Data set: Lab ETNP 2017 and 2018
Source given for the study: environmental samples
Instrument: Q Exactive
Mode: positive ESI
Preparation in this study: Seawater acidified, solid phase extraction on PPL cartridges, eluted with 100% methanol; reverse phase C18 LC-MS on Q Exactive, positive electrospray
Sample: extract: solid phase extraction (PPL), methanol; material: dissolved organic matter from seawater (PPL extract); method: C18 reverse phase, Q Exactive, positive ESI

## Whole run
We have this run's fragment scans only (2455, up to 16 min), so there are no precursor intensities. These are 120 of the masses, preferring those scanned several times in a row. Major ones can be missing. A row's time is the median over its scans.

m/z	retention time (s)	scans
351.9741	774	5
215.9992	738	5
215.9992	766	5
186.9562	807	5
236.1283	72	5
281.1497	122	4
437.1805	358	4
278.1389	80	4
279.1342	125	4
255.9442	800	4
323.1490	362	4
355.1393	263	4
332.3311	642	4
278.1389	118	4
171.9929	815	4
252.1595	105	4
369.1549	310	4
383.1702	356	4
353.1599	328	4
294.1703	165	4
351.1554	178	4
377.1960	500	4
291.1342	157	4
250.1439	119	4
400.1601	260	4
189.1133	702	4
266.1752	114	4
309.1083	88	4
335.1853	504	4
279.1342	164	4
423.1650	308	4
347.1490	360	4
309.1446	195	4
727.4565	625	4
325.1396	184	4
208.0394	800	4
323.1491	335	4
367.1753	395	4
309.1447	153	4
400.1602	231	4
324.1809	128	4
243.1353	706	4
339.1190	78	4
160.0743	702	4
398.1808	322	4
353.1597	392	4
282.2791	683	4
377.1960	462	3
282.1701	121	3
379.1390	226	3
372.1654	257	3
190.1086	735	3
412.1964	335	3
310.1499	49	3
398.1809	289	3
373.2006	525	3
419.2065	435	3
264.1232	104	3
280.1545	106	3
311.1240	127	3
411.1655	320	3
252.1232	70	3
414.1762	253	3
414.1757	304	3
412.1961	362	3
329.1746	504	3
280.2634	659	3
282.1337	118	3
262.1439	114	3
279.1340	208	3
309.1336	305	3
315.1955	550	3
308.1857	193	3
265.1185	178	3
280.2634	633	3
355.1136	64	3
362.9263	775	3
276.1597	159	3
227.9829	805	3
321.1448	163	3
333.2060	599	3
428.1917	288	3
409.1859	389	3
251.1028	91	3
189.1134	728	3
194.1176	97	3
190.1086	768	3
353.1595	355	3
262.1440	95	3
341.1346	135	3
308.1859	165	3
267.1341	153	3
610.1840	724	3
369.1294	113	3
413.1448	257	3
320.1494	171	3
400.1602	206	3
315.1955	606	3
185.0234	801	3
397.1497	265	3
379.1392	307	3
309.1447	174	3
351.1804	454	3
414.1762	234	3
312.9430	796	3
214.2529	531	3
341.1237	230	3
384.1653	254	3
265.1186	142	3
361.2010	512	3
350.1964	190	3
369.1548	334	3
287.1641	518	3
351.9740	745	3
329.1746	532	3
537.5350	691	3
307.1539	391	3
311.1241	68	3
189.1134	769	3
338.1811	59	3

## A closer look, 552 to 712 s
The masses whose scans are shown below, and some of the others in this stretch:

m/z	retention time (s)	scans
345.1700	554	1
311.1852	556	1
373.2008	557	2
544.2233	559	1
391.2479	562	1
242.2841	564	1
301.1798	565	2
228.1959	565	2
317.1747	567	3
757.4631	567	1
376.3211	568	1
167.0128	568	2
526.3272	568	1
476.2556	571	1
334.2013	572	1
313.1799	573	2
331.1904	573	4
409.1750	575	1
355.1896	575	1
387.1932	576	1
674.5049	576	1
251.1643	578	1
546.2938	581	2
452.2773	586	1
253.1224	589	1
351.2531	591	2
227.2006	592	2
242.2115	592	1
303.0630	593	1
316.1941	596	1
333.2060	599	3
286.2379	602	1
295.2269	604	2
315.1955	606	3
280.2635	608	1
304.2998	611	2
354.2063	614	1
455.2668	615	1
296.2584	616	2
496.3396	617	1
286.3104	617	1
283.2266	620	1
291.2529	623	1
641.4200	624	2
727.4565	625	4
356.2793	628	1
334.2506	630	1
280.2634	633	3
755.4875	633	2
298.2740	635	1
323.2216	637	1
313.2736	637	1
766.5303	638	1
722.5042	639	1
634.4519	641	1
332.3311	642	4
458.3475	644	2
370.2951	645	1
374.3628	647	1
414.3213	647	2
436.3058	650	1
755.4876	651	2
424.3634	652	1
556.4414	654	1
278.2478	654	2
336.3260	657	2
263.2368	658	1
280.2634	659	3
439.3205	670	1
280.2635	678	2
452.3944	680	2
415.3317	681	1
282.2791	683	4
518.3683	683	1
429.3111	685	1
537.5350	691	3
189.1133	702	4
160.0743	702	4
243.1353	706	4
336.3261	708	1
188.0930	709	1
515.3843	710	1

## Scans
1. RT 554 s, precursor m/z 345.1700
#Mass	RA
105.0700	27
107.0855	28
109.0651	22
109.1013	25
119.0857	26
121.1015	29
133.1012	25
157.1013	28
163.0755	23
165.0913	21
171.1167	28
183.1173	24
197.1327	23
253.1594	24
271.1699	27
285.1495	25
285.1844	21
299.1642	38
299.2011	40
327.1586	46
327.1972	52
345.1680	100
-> Ion formula C20H25O5+; adduct and structure open. (p = 0.99).
Fragment ions: 345.1680 = C20H25O5+ precursor | 327.1586 = C20H23O4+ loss of H2O | 299.1642 = C19H23O3+ loss of CH2O2 | 285.1495 = C18H21O3+ loss of C2H4O2 | 271.1699 = C18H23O2+ loss of C2H2O3 | 253.1594 = C18H21O+ loss of C2H4O4 | 197.1327 = C15H17+ | 183.1173 = C14H15+ | 171.1167 = C13H15+ | 165.0913 = C10H13O2+ | 163.0755 = C10H11O2+ | 157.1013 = C12H13+ | 133.1012 = C10H13+ | 121.1015 = C9H13+ | 119.0857 = C9H11+ | 109.1013 = C8H13+ | 109.0651 = C7H9O+ | 107.0855 = C8H11+ | 105.0700 = C8H9+

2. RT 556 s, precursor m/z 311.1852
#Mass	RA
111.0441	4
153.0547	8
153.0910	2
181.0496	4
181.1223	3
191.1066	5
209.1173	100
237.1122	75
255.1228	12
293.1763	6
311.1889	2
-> C17H27O5+; most likely C17H26O5 as [M+H]+. No structure assigned. (p = 0.83).
Fragment ions: 311.1889 = C17H27O5+ precursor | 255.1228 = C13H19O5+ loss of C4H8 | 237.1122 = C13H17O4+ loss of C4H10O | 209.1173 = C12H17O3+ | 191.1066 = C12H15O2+ | 181.0496 = C9H9O4+ | 153.0547 = C8H9O3+ | 111.0441 = C6H7O2+

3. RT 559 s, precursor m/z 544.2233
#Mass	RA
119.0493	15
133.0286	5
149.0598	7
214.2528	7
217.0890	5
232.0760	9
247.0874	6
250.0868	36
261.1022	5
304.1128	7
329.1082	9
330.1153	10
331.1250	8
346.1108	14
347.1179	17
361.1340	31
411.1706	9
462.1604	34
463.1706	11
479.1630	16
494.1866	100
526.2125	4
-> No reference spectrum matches. Formula candidates: C34H30N3O4+ 0.71. The first would be C34H29N3O4 as [M+H]+. Assuming C34H30N3O4+: assigned ions: 526.2125 C34H28N3O3+, 494.1866 C33H24N3O2+, 462.1604 C32H20N3O+, 411.1706 C26H23N2O3+, 361.1340 C25H17N2O+, 347.1179 C24H15N2O+, 329.1082 C24H13N2+, 304.1128 C23H14N+, 261.1022 C17H13N2O+, 250.0868 C16H12NO2+, 247.0874 C16H11N2O+, 232.0760 C16H10NO+, 149.0598 C9H9O2+, 133.0286 C8H5O2+, 119.0493 C8H7O+.

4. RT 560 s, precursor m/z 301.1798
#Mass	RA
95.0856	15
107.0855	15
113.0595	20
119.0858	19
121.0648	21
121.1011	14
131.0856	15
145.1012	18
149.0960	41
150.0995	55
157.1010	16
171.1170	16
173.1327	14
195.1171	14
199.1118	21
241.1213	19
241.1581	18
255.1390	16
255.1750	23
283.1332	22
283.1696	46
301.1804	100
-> Ion formula C19H25O3+; adduct and structure open. (p = 0.99).
Fragment ions: 301.1804 = C19H25O3+ precursor | 283.1696 = C19H23O2+ loss of H2O | 255.1750 = C18H23O+ loss of CH2O2 | 255.1390 = C17H19O2+ loss of C2H6O | 241.1581 = C17H21O+ loss of C2H4O2 | 199.1118 = C14H15O+ | 195.1171 = C15H15+ | 173.1327 = C13H17+ | 171.1170 = C13H15+ | 157.1010 = C12H13+ | 149.0960 = C10H13O+ | 145.1012 = C11H13+ | 131.0856 = C10H11+ | 121.1011 = C9H13+ | 121.0648 = C8H9O+ | 119.0858 = C9H11+ | 113.0595 = C6H9O2+ | 107.0855 = C8H11+ | 95.0856 = C7H11+

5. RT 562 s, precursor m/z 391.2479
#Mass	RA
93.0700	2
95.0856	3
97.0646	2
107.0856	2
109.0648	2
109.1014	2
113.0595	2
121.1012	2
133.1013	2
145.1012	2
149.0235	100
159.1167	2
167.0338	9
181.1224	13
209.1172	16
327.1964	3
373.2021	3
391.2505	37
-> C23H35O5+; most likely C23H34O5 as [M+H]+. No structure assigned. (p = 0.83).
Fragment ions: 391.2505 = C23H35O5+ precursor | 209.1172 = C12H17O3+ | 181.1224 = C11H17O2+ | 167.0338 = C8H7O4+ | 149.0235 = C8H5O3+

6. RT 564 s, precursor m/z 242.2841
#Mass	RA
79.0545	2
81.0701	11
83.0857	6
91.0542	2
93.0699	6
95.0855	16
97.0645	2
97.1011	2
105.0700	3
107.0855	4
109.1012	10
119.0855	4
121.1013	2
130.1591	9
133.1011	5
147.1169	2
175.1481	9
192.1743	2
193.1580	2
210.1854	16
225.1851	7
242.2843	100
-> Ion formula probably C16H36N+.

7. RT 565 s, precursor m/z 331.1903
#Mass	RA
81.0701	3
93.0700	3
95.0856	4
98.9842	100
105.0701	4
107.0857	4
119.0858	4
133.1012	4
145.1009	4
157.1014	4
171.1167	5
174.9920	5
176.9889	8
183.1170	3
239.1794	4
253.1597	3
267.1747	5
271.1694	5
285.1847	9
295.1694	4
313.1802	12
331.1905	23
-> Ion formula C20H27O4+; adduct and structure open. Much of the strong signal is not assigned to this ion.

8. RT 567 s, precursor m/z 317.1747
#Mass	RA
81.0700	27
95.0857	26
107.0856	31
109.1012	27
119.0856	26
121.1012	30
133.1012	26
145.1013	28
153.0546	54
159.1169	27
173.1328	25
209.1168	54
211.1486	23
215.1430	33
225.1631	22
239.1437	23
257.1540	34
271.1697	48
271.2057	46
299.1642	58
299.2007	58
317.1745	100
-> Ion formula C19H25O4+; adduct and structure open. (p = 1.00).
Fragment ions: 317.1745 = C19H25O4+ precursor | 299.1642 = C19H23O3+ loss of H2O | 271.1697 = C18H23O2+ loss of CH2O2 | 257.1540 = C17H21O2+ loss of C2H4O2 | 239.1437 = C17H19O+ loss of C2H6O3 | 225.1631 = C17H21+ loss of C2H4O4 | 215.1430 = C15H19O+ | 211.1486 = C16H19+ | 209.1168 = C12H17O3+ | 173.1328 = C13H17+ | 159.1169 = C12H15+ | 153.0546 = C8H9O3+ | 145.1013 = C11H13+ | 133.1012 = C10H13+ | 121.1012 = C9H13+ | 119.0856 = C9H11+ | 109.1012 = C8H13+ | 107.0856 = C8H11+ | 95.0857 = C7H11+ | 81.0700 = C6H9+

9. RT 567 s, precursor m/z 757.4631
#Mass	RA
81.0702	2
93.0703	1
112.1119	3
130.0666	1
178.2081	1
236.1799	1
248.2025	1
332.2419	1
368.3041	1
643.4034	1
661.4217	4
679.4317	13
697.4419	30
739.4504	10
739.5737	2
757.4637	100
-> C42H65N2O10+; most likely C42H64N2O10 as [M+H]+. No structure assigned. (p = 0.73).
Candidates for C42H64N2O10 [M+H]+, with the chance of each: CNCCNCC1(O)C2OC(=O)C=C2C2C(CC3(O)C2(C)CCC2C3(O)CC3CC(C(C)C4CCCC4)CCC4C(O)CCC2(C=O)C34OC(C)=O)C1O (in silico) 5% | CNCCNCC1(O)C2OC(=O)C=C2C2C(CC3(OC(C)=O)C2(C)CCC2C3(O)CC3CC(C(C)C4CCCC4)CCC4C(O)CCC2(C=O)C34O)C1O (in silico) 3% | CNCCNCC1(O)C2OC(=O)C=C2C2C(CC3(O)C2(C)CCC2C3(O)CC3CC(C(C)C4CCCC4)CCC4C(OC(C)=O)CCC2(C=O)C34O)C1O (in silico) 3% | not listed 89%
Fragment ions: 757.4637 = C42H65N2O10+ precursor | 697.4419 = C40H61N2O8+ loss of C2H4O2 | 679.4317 = C40H59N2O7+ loss of C2H6O3 | 661.4217 = C40H57N2O6+ | 112.1119 = C7H14N+ | 81.0702 = C6H9+

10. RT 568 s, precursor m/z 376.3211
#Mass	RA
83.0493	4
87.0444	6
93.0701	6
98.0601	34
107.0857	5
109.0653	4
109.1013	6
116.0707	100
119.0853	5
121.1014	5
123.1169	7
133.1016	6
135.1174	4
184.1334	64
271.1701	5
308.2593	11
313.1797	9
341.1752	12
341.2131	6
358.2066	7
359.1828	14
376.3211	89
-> Ion formula probably C24H42NO2+. (p = 0.86).
Fragment ions: 376.3211 = C24H42NO2+ precursor | 308.2593 = C19H34NO2+ loss of C5H8 | 184.1334 = C10H18NO2+ | 135.1174 = C10H15+ | 133.1016 = C10H13+ | 123.1169 = C9H15+ | 121.1014 = C9H13+ | 119.0853 = C9H11+ | 116.0707 = C5H10NO2+ | 109.1013 = C8H13+ | 109.0653 = C7H9O+ | 107.0857 = C8H11+ | 98.0601 = C5H8NO+ | 93.0701 = C7H9+ | 87.0444 = C4H7O2+ | 83.0493 = C5H7O+

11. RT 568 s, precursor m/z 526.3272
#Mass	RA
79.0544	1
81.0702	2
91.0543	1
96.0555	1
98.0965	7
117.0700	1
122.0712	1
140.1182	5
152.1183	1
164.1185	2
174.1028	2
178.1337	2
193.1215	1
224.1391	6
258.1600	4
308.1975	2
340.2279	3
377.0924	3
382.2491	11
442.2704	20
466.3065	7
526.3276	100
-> C30H44N3O5+; most likely C30H43N3O5 as [M+H]+. No structure assigned. (p = 0.84).
Fragment ions: 526.3276 = C30H44N3O5+ precursor | 466.3065 = C28H40N3O3+ loss of C2H4O2 | 442.2704 = C25H36N3O4+ loss of C5H8O | 382.2491 = C23H32N3O2+ | 340.2279 = C22H30NO2+ | 308.1975 = C16H26N3O3+ | 258.1600 = C15H20N3O+ | 224.1391 = C11H18N3O2+ | 178.1337 = C10H16N3+ | 174.1028 = C10H12N3+ | 164.1185 = C9H14N3+ | 152.1183 = C8H14N3+ | 140.1182 = C7H14N3+ | 122.0712 = C6H8N3+ | 117.0700 = C9H9+ | 98.0965 = C6H12N+ | 96.0555 = C4H6N3+ | 91.0543 = C7H7+ | 81.0702 = C6H9+ | 79.0544 = C6H7+

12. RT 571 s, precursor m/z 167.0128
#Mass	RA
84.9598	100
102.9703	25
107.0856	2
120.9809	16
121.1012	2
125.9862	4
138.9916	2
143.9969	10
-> Likely inorganic or metal-containing ion. (p = 0.80)

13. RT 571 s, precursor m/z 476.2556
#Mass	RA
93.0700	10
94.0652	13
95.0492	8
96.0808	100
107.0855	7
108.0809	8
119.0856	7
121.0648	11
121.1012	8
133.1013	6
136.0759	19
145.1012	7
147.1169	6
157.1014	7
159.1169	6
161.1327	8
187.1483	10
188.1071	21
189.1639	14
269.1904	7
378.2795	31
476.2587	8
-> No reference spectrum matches. Formula candidates: C26H39NO5P+ 0.31. Mass differences fit H3PO4 to 378.2795. Fragments with one fitting formula: 161.1327 C12H17+, 159.1169 C12H15+, 157.1014 C12H13+, 147.1169 C11H15+, 145.1012 C11H13+, 136.0759 C8H10NO+, 133.1013 C10H13+, 121.1012 C9H13+, 121.0648 C8H9O+, 119.0856 C9H11+, 108.0809 C7H10N+, 107.0855 C8H11+, 96.0808 C6H10N+, 95.0492 C6H7O+, 94.0652 C6H8N+, 93.0700 C7H9+.

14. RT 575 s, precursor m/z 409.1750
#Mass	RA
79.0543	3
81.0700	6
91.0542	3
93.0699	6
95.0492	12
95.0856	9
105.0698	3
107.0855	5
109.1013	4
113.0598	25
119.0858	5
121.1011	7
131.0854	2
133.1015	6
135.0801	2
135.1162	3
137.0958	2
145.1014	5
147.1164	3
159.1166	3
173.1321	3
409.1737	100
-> Ion formula probably C21H26N2NaO5+. This ion alone may not settle the call. (p = 0.70).
Fragment ions: 409.1737 = C21H26N2NaO5+ precursor | 173.1321 = C13H17+ | 159.1166 = C12H15+ | 147.1164 = C11H15+ | 145.1014 = C11H13+ | 137.0958 = C9H13O+ | 135.1162 = C10H15+ | 135.0801 = C9H11O+ | 133.1015 = C10H13+ | 131.0854 = C10H11+ | 121.1011 = C9H13+ | 119.0858 = C9H11+ | 113.0598 = C6H9O2+ | 109.1013 = C8H13+ | 107.0855 = C8H11+ | 105.0698 = C8H9+ | 95.0856 = C7H11+ | 95.0492 = C6H7O+ | 93.0699 = C7H9+ | 91.0542 = C7H7+ | 81.0700 = C6H9+ | 79.0543 = C6H7+

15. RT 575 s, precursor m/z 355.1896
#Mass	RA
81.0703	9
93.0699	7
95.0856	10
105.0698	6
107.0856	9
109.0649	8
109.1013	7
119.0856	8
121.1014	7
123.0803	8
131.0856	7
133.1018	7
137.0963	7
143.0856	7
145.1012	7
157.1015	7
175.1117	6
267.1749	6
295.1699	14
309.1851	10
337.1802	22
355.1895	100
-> Ion formula probably C22H27O4+. (p = 0.70).
Fragment ions: 355.1895 = C22H27O4+ precursor | 337.1802 = C22H25O3+ loss of H2O | 309.1851 = C21H25O2+ loss of CH2O2 | 295.1699 = C20H23O2+ loss of C2H4O2 | 267.1749 = C19H23O+ loss of C3H4O3 | 175.1117 = C12H15O+ | 157.1015 = C12H13+ | 145.1012 = C11H13+ | 143.0856 = C11H11+ | 137.0963 = C9H13O+ | 133.1018 = C10H13+ | 131.0856 = C10H11+ | 123.0803 = C8H11O+ | 121.1014 = C9H13+ | 119.0856 = C9H11+ | 109.1013 = C8H13+ | 109.0649 = C7H9O+ | 107.0856 = C8H11+ | 105.0698 = C8H9+ | 95.0856 = C7H11+ | 93.0699 = C7H9+ | 81.0703 = C6H9+

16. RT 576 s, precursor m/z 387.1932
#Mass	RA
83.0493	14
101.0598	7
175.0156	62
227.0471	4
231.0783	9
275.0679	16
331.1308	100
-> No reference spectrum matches. Formula candidates: C19H32O6P+ 0.38. Mass differences fit C4H8 to 331.1308. Fragments with one fitting formula: 101.0598 C5H9O2+, 83.0493 C5H7O+.

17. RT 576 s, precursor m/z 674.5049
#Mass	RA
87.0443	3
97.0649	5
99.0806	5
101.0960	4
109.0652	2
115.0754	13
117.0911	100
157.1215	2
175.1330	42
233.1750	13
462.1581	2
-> Likely PPG (11), CC(O)COC(C)COC(C)COC(C)COC(C)COC(C)COC(C)COC(C)COC(C)COC(C)COC(C)CO (C33H68O12, [M+NH4]+). (p = 0.71). Likely class: Organooxygen compounds.
Candidates for C33H68O12 [M+NH4]+, with the chance of each: PPG (11), CC(O)COC(C)COC(C)COC(C)COC(C)COC(C)COC(C)COC(C)COC(C)COC(C)COC(C)CO 71% | not listed 29%
Fragment ions: 233.1750 = C12H25O4+ | 175.1330 = C9H19O3+ | 117.0911 = C6H13O2+ | 115.0754 = C6H11O2+ | 101.0960 = C6H13O+ | 99.0806 = C6H11O+ | 97.0649 = C6H9O+

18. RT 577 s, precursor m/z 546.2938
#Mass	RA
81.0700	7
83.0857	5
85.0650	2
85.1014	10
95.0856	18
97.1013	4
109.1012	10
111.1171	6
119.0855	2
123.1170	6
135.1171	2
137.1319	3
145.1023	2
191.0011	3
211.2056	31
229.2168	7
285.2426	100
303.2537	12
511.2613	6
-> Tentatively the lipid SQMG 14:0 (C23H44O11S, [M+NH4]+). (p = 0.66).
Fragment ions: 303.2537 = C17H35O4+ | 285.2426 = C17H33O3+ | 229.2168 = C14H29O2+ | 211.2056 = C14H27O+ | 123.1170 = C9H15+ | 111.1171 = C8H15+ | 109.1012 = C8H13+ | 95.0856 = C7H11+ | 85.1014 = C6H13+ | 83.0857 = C6H11+ | 81.0700 = C6H9+

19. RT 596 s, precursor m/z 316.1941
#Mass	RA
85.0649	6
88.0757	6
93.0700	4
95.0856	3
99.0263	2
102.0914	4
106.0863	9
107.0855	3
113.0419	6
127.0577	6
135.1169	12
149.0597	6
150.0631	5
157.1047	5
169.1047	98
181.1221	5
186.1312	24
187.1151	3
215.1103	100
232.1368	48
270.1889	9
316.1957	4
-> C16H30NO3S+; most likely C16H29NO3S as [M+H]+. No structure assigned. (p = 0.94).
Fragment ions: 316.1957 = C16H30NO3S+ precursor | 270.1889 = C15H28NOS+ loss of CH2O2 | 232.1368 = C11H22NO2S+ loss of C5H8O | 215.1103 = C11H19O2S+ | 186.1312 = C10H20NS+ | 181.1221 = C11H17O2+ | 169.1047 = C10H17S+ | 157.1047 = C9H17S+ | 149.0597 = C9H9O2+ | 135.1169 = C10H15+ | 127.0577 = C7H11S+ | 113.0419 = C6H9S+ | 106.0863 = C4H12NO2+ | 88.0757 = C4H10NO+ | 85.0649 = C5H9O+

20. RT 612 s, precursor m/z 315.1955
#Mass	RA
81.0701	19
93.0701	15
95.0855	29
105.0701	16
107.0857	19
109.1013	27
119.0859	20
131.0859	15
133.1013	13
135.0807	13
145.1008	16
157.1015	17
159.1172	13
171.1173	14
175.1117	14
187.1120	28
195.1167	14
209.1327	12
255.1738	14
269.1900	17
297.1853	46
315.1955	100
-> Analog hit: 7-hydroxy-10-(hydroxymethyl)-4,8,11,15-tetramethylbicyclo[11.2.0]pentadeca-4,8,14-trien-6-one | CC1=CC(=O)C(O)C(C)=CC(CO)C(C)CC2C=C(C)C2CC1 | [M+H-H2O]+ | delta +13.9793 | +O -H2. 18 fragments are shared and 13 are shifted. Ion formula C20H27O3+. The formula is firmer than the structure.
Fragment ions: 315.1955 = C20H27O3+ precursor | 297.1853 = C20H25O2+ loss of H2O | 269.1900 = C19H25O+ loss of CH2O2 | 209.1327 = C16H17+ | 195.1167 = C15H15+ | 187.1120 = C13H15O+ | 175.1117 = C12H15O+ | 171.1173 = C13H15+ | 159.1172 = C12H15+ | 157.1015 = C12H13+ | 145.1008 = C11H13+ | 135.0807 = C9H11O+ | 133.1013 = C10H13+ | 131.0859 = C10H11+ | 119.0859 = C9H11+ | 109.1013 = C8H13+ | 107.0857 = C8H11+ | 105.0701 = C8H9+ | 95.0855 = C7H11+ | 93.0701 = C7H9+ | 81.0701 = C6H9+

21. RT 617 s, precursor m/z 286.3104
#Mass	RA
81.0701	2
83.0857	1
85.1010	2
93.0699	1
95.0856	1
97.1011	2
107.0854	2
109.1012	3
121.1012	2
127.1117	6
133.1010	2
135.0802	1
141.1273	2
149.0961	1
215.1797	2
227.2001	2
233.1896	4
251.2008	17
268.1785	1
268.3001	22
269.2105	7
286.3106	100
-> C18H40NO+; most likely C18H39NO as [M+H]+. No structure assigned. (p = 0.94).
Fragment ions: 286.3106 = C18H40NO+ precursor | 268.3001 = C18H38N+ loss of H2O | 141.1273 = C9H17O+ | 127.1117 = C8H15O+ | 109.1012 = C8H13+ | 97.1011 = C7H13+ | 95.0856 = C7H11+ | 85.1010 = C6H13+ | 83.0857 = C6H11+ | 81.0701 = C6H9+

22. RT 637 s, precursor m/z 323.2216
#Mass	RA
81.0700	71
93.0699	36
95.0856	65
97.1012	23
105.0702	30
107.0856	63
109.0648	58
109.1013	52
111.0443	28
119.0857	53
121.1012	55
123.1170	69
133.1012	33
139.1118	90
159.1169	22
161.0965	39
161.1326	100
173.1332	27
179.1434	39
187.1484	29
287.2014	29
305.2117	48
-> Level 3: related to the [M+H]+ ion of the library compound, CC1=C(CCC(C)CC(=O)O)C2(C)CCCC(C)(C)C2C(=O)C1, with +O -CH2 (+1.9793 Da). 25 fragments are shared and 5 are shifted. That gives C19H30O4 ([M+H]+). The scaffold is a hypothesis.
Fragment ions: 305.2117 = C19H29O3+ loss of H2O | 287.2014 = C19H27O2+ loss of 2 H2O | 187.1484 = C14H19+ | 179.1434 = C12H19O+ | 173.1332 = C13H17+ | 161.1326 = C12H17+ | 161.0965 = C11H13O+ | 159.1169 = C12H15+ | 139.1118 = C9H15O+ | 133.1012 = C10H13+ | 123.1170 = C9H15+ | 121.1012 = C9H13+ | 119.0857 = C9H11+ | 111.0443 = C6H7O2+ | 109.1013 = C8H13+ | 109.0648 = C7H9O+ | 107.0856 = C8H11+ | 105.0702 = C8H9+ | 95.0856 = C7H11+ | 93.0699 = C7H9+ | 81.0700 = C6H9+

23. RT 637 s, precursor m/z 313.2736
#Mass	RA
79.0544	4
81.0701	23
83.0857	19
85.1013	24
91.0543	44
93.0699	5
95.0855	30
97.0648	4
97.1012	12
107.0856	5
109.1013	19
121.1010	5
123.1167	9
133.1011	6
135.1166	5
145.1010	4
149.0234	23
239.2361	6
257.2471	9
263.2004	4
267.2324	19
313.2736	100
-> Ion formula C19H37O3+; adduct and structure open. (p = 1.00).
Fragment ions: 313.2736 = C19H37O3+ precursor | 267.2324 = C17H31O2+ loss of C2H6O | 257.2471 = C16H33O2+ loss of C3H4O | 239.2361 = C16H31O+ loss of C3H6O2 | 145.1010 = C11H13+ | 135.1166 = C10H15+ | 133.1011 = C10H13+ | 123.1167 = C9H15+ | 121.1010 = C9H13+ | 109.1013 = C8H13+ | 107.0856 = C8H11+ | 97.1012 = C7H13+ | 97.0648 = C6H9O+ | 95.0855 = C7H11+ | 93.0699 = C7H9+ | 91.0543 = C7H7+ | 85.1013 = C6H13+ | 83.0857 = C6H11+ | 81.0701 = C6H9+ | 79.0544 = C6H7+

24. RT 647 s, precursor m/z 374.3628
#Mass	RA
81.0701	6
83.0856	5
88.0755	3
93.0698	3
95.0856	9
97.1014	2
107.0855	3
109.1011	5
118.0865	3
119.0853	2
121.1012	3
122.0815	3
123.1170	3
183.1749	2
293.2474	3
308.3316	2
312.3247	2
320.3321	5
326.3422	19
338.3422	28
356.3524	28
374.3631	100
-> C22H48NO3+; most likely C22H47NO3 as [M+H]+. No structure assigned. (p = 0.95).
Fragment ions: 374.3631 = C22H48NO3+ precursor | 356.3524 = C22H46NO2+ loss of H2O | 338.3422 = C22H44NO+ loss of 2 H2O | 326.3422 = C21H44NO+ loss of CH4O2 | 320.3321 = C22H42N+ loss of 3 H2O | 308.3316 = C21H42N+ | 183.1749 = C12H23O+ | 123.1170 = C9H15+ | 122.0815 = C4H12NO3+ | 121.1012 = C9H13+ | 119.0853 = C9H11+ | 118.0865 = C5H12NO2+ | 109.1011 = C8H13+ | 107.0855 = C8H11+ | 97.1014 = C7H13+ | 95.0856 = C7H11+ | 93.0698 = C7H9+ | 88.0755 = C4H10NO+ | 83.0856 = C6H11+ | 81.0701 = C6H9+

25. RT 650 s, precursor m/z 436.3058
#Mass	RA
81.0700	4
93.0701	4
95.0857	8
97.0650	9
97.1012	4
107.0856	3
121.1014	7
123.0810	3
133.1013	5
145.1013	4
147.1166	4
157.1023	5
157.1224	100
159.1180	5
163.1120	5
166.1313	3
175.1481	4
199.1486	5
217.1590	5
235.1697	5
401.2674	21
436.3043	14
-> C25H42NO5+; most likely C25H38O5 as [M+NH4]+. No structure assigned. (p = 0.82).
Fragment ions: 436.3043 = C25H42NO5+ precursor | 235.1697 = C15H23O2+ | 217.1590 = C15H21O+ | 199.1486 = C15H19+ | 163.1120 = C11H15O+ | 157.1224 = C9H17O2+ | 133.1013 = C10H13+ | 121.1014 = C9H13+ | 97.0650 = C6H9O+ | 95.0857 = C7H11+ | 93.0701 = C7H9+

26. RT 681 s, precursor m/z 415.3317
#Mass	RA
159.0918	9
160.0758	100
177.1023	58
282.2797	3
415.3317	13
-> C26H43N2O2+; most likely C26H42N2O2 as [M+H]+. No structure assigned. (p = 0.93).
Candidates for C26H42N2O2 [M+H]+, with the chance of each: C16 0 N-Acyl Serotonin, CCCCCCCCCCCCCCCC(=O)NCCc1c[nH]c2ccc(O)cc12 9% | CCCCCCCCCCCCCCCC(=O)NCCN1Cc2ccccc2C1=O (in silico) 6% | not listed 85%
Fragment ions: 415.3317 = C26H43N2O2+ precursor | 177.1023 = C10H13N2O+ | 160.0758 = C10H10NO+ | 159.0918 = C10H11N2+

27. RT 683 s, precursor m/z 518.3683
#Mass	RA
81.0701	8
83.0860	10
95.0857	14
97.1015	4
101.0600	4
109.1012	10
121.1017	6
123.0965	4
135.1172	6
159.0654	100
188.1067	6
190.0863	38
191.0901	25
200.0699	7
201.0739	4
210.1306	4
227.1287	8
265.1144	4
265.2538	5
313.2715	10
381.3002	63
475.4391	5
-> Ion formula C27H52NO8+; adduct and structure open. (p = 1.00).
Fragment ions: 381.3002 = C23H41O4+ | 227.1287 = C12H19O4+ | 200.0699 = C12H10NO2+ | 190.0863 = C11H12NO2+ | 188.1067 = C12H14NO+ | 159.0654 = C7H11O4+ | 135.1172 = C10H15+ | 121.1017 = C9H13+ | 109.1012 = C8H13+ | 101.0600 = C5H9O2+ | 97.1015 = C7H13+ | 95.0857 = C7H11+ | 83.0860 = C6H11+ | 81.0701 = C6H9+

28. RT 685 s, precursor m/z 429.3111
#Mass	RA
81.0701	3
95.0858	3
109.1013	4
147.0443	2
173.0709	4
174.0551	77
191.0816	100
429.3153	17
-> C26H41N2O3+; most likely C26H40N2O3 as [M+H]+. No structure assigned. (p = 0.98). Likely class: Isoindoles and derivatives.
Candidates for C26H40N2O3 [M+H]+, with the chance of each: CCCCCCCCCCCCCCCC(=O)NCCN1C(=O)c2ccccc2C1=O (in silico) 13% | not listed 87%
Fragment ions: 429.3153 = C26H41N2O3+ precursor | 191.0816 = C10H11N2O2+ | 174.0551 = C10H8NO2+

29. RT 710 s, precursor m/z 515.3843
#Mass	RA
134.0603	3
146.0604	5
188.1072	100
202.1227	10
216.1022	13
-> Ion formula probably C31H51N2O4+. (p = 0.55).
Fragment ions: 216.1022 = C13H14NO2+ | 202.1227 = C13H16NO+ | 188.1072 = C12H14NO+ | 146.0604 = C9H8NO+

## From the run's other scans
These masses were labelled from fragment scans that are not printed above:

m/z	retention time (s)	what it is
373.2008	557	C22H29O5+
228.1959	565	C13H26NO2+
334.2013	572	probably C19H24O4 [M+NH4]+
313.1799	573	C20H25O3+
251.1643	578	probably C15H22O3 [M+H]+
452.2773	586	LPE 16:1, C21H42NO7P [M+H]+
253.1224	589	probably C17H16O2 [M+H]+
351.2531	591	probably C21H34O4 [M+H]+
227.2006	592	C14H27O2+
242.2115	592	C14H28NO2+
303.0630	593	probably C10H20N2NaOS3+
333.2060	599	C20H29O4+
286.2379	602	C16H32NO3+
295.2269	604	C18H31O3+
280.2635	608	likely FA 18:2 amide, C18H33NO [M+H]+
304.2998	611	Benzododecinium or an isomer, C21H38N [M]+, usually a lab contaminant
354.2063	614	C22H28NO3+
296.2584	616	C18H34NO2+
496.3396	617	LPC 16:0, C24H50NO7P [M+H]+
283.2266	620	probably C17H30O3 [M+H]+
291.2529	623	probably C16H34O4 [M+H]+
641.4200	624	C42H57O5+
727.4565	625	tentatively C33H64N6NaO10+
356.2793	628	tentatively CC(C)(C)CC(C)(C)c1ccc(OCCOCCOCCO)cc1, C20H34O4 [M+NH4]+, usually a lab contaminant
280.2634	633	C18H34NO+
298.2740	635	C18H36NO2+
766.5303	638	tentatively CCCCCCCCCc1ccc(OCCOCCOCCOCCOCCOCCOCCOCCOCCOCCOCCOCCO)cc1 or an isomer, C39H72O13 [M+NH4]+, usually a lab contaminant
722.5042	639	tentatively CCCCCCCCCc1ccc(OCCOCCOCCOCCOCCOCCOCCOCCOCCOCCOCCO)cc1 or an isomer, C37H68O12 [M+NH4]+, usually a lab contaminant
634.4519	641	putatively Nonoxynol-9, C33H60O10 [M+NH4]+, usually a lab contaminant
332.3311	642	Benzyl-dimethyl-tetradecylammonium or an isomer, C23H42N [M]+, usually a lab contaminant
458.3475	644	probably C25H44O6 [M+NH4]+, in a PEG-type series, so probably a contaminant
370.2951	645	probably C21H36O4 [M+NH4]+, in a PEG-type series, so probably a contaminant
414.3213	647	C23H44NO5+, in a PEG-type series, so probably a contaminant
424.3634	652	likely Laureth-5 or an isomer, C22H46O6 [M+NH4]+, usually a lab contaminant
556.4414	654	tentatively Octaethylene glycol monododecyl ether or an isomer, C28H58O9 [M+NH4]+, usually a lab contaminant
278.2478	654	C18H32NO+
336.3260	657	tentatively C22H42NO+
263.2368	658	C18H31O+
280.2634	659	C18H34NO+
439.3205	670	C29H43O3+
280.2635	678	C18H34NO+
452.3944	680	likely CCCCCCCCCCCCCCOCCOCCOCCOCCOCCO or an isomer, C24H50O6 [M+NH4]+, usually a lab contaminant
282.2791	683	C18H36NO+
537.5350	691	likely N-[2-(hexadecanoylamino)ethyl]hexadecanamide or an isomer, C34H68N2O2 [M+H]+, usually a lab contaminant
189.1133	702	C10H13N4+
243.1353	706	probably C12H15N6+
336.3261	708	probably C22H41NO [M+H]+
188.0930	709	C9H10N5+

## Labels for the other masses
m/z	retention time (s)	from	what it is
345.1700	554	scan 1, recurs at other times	C20H25O5+ (perhaps background, or a peak's tail)
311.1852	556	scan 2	probably C17H26O5 [M+H]+
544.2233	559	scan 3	unassigned
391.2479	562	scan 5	probably C23H34O5 [M+H]+
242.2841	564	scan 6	tentatively C16H36N+
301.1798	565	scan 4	C19H25O3+
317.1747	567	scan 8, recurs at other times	C19H25O4+ (perhaps background, or a peak's tail)
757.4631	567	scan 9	probably C42H64N2O10 [M+H]+
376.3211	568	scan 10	tentatively C24H42NO2+
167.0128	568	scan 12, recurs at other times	probably an inorganic or metal-containing ion (perhaps background, or a peak's tail)
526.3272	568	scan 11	probably C30H43N3O5 [M+H]+
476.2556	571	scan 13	unassigned
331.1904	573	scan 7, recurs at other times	probably C20H27O4+ (the spectrum may be mixed) (perhaps background, or a peak's tail)
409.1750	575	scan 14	tentatively C21H26N2NaO5+
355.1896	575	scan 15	tentatively C22H27O4+
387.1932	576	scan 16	unassigned
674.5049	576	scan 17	likely PPG (11), C33H68O12 [M+NH4]+, usually a lab contaminant
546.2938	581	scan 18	tentatively SQMG 14:0, C23H44O11S [M+NH4]+
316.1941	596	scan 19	probably C16H29NO3S [M+H]+
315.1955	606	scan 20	C20H27O3+
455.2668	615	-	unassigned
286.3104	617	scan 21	probably C18H39NO [M+H]+
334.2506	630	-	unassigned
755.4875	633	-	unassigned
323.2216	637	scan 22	probably C19H30O4 [M+H]+
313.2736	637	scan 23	C19H37O3+
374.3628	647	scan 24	probably C22H47NO3 [M+H]+
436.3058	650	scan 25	probably C25H38O5 [M+NH4]+
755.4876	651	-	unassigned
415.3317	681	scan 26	probably C26H42N2O2 [M+H]+
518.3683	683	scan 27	C27H52NO8+
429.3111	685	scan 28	probably C26H40N2O3 [M+H]+
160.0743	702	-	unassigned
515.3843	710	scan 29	tentatively C31H51N2O4+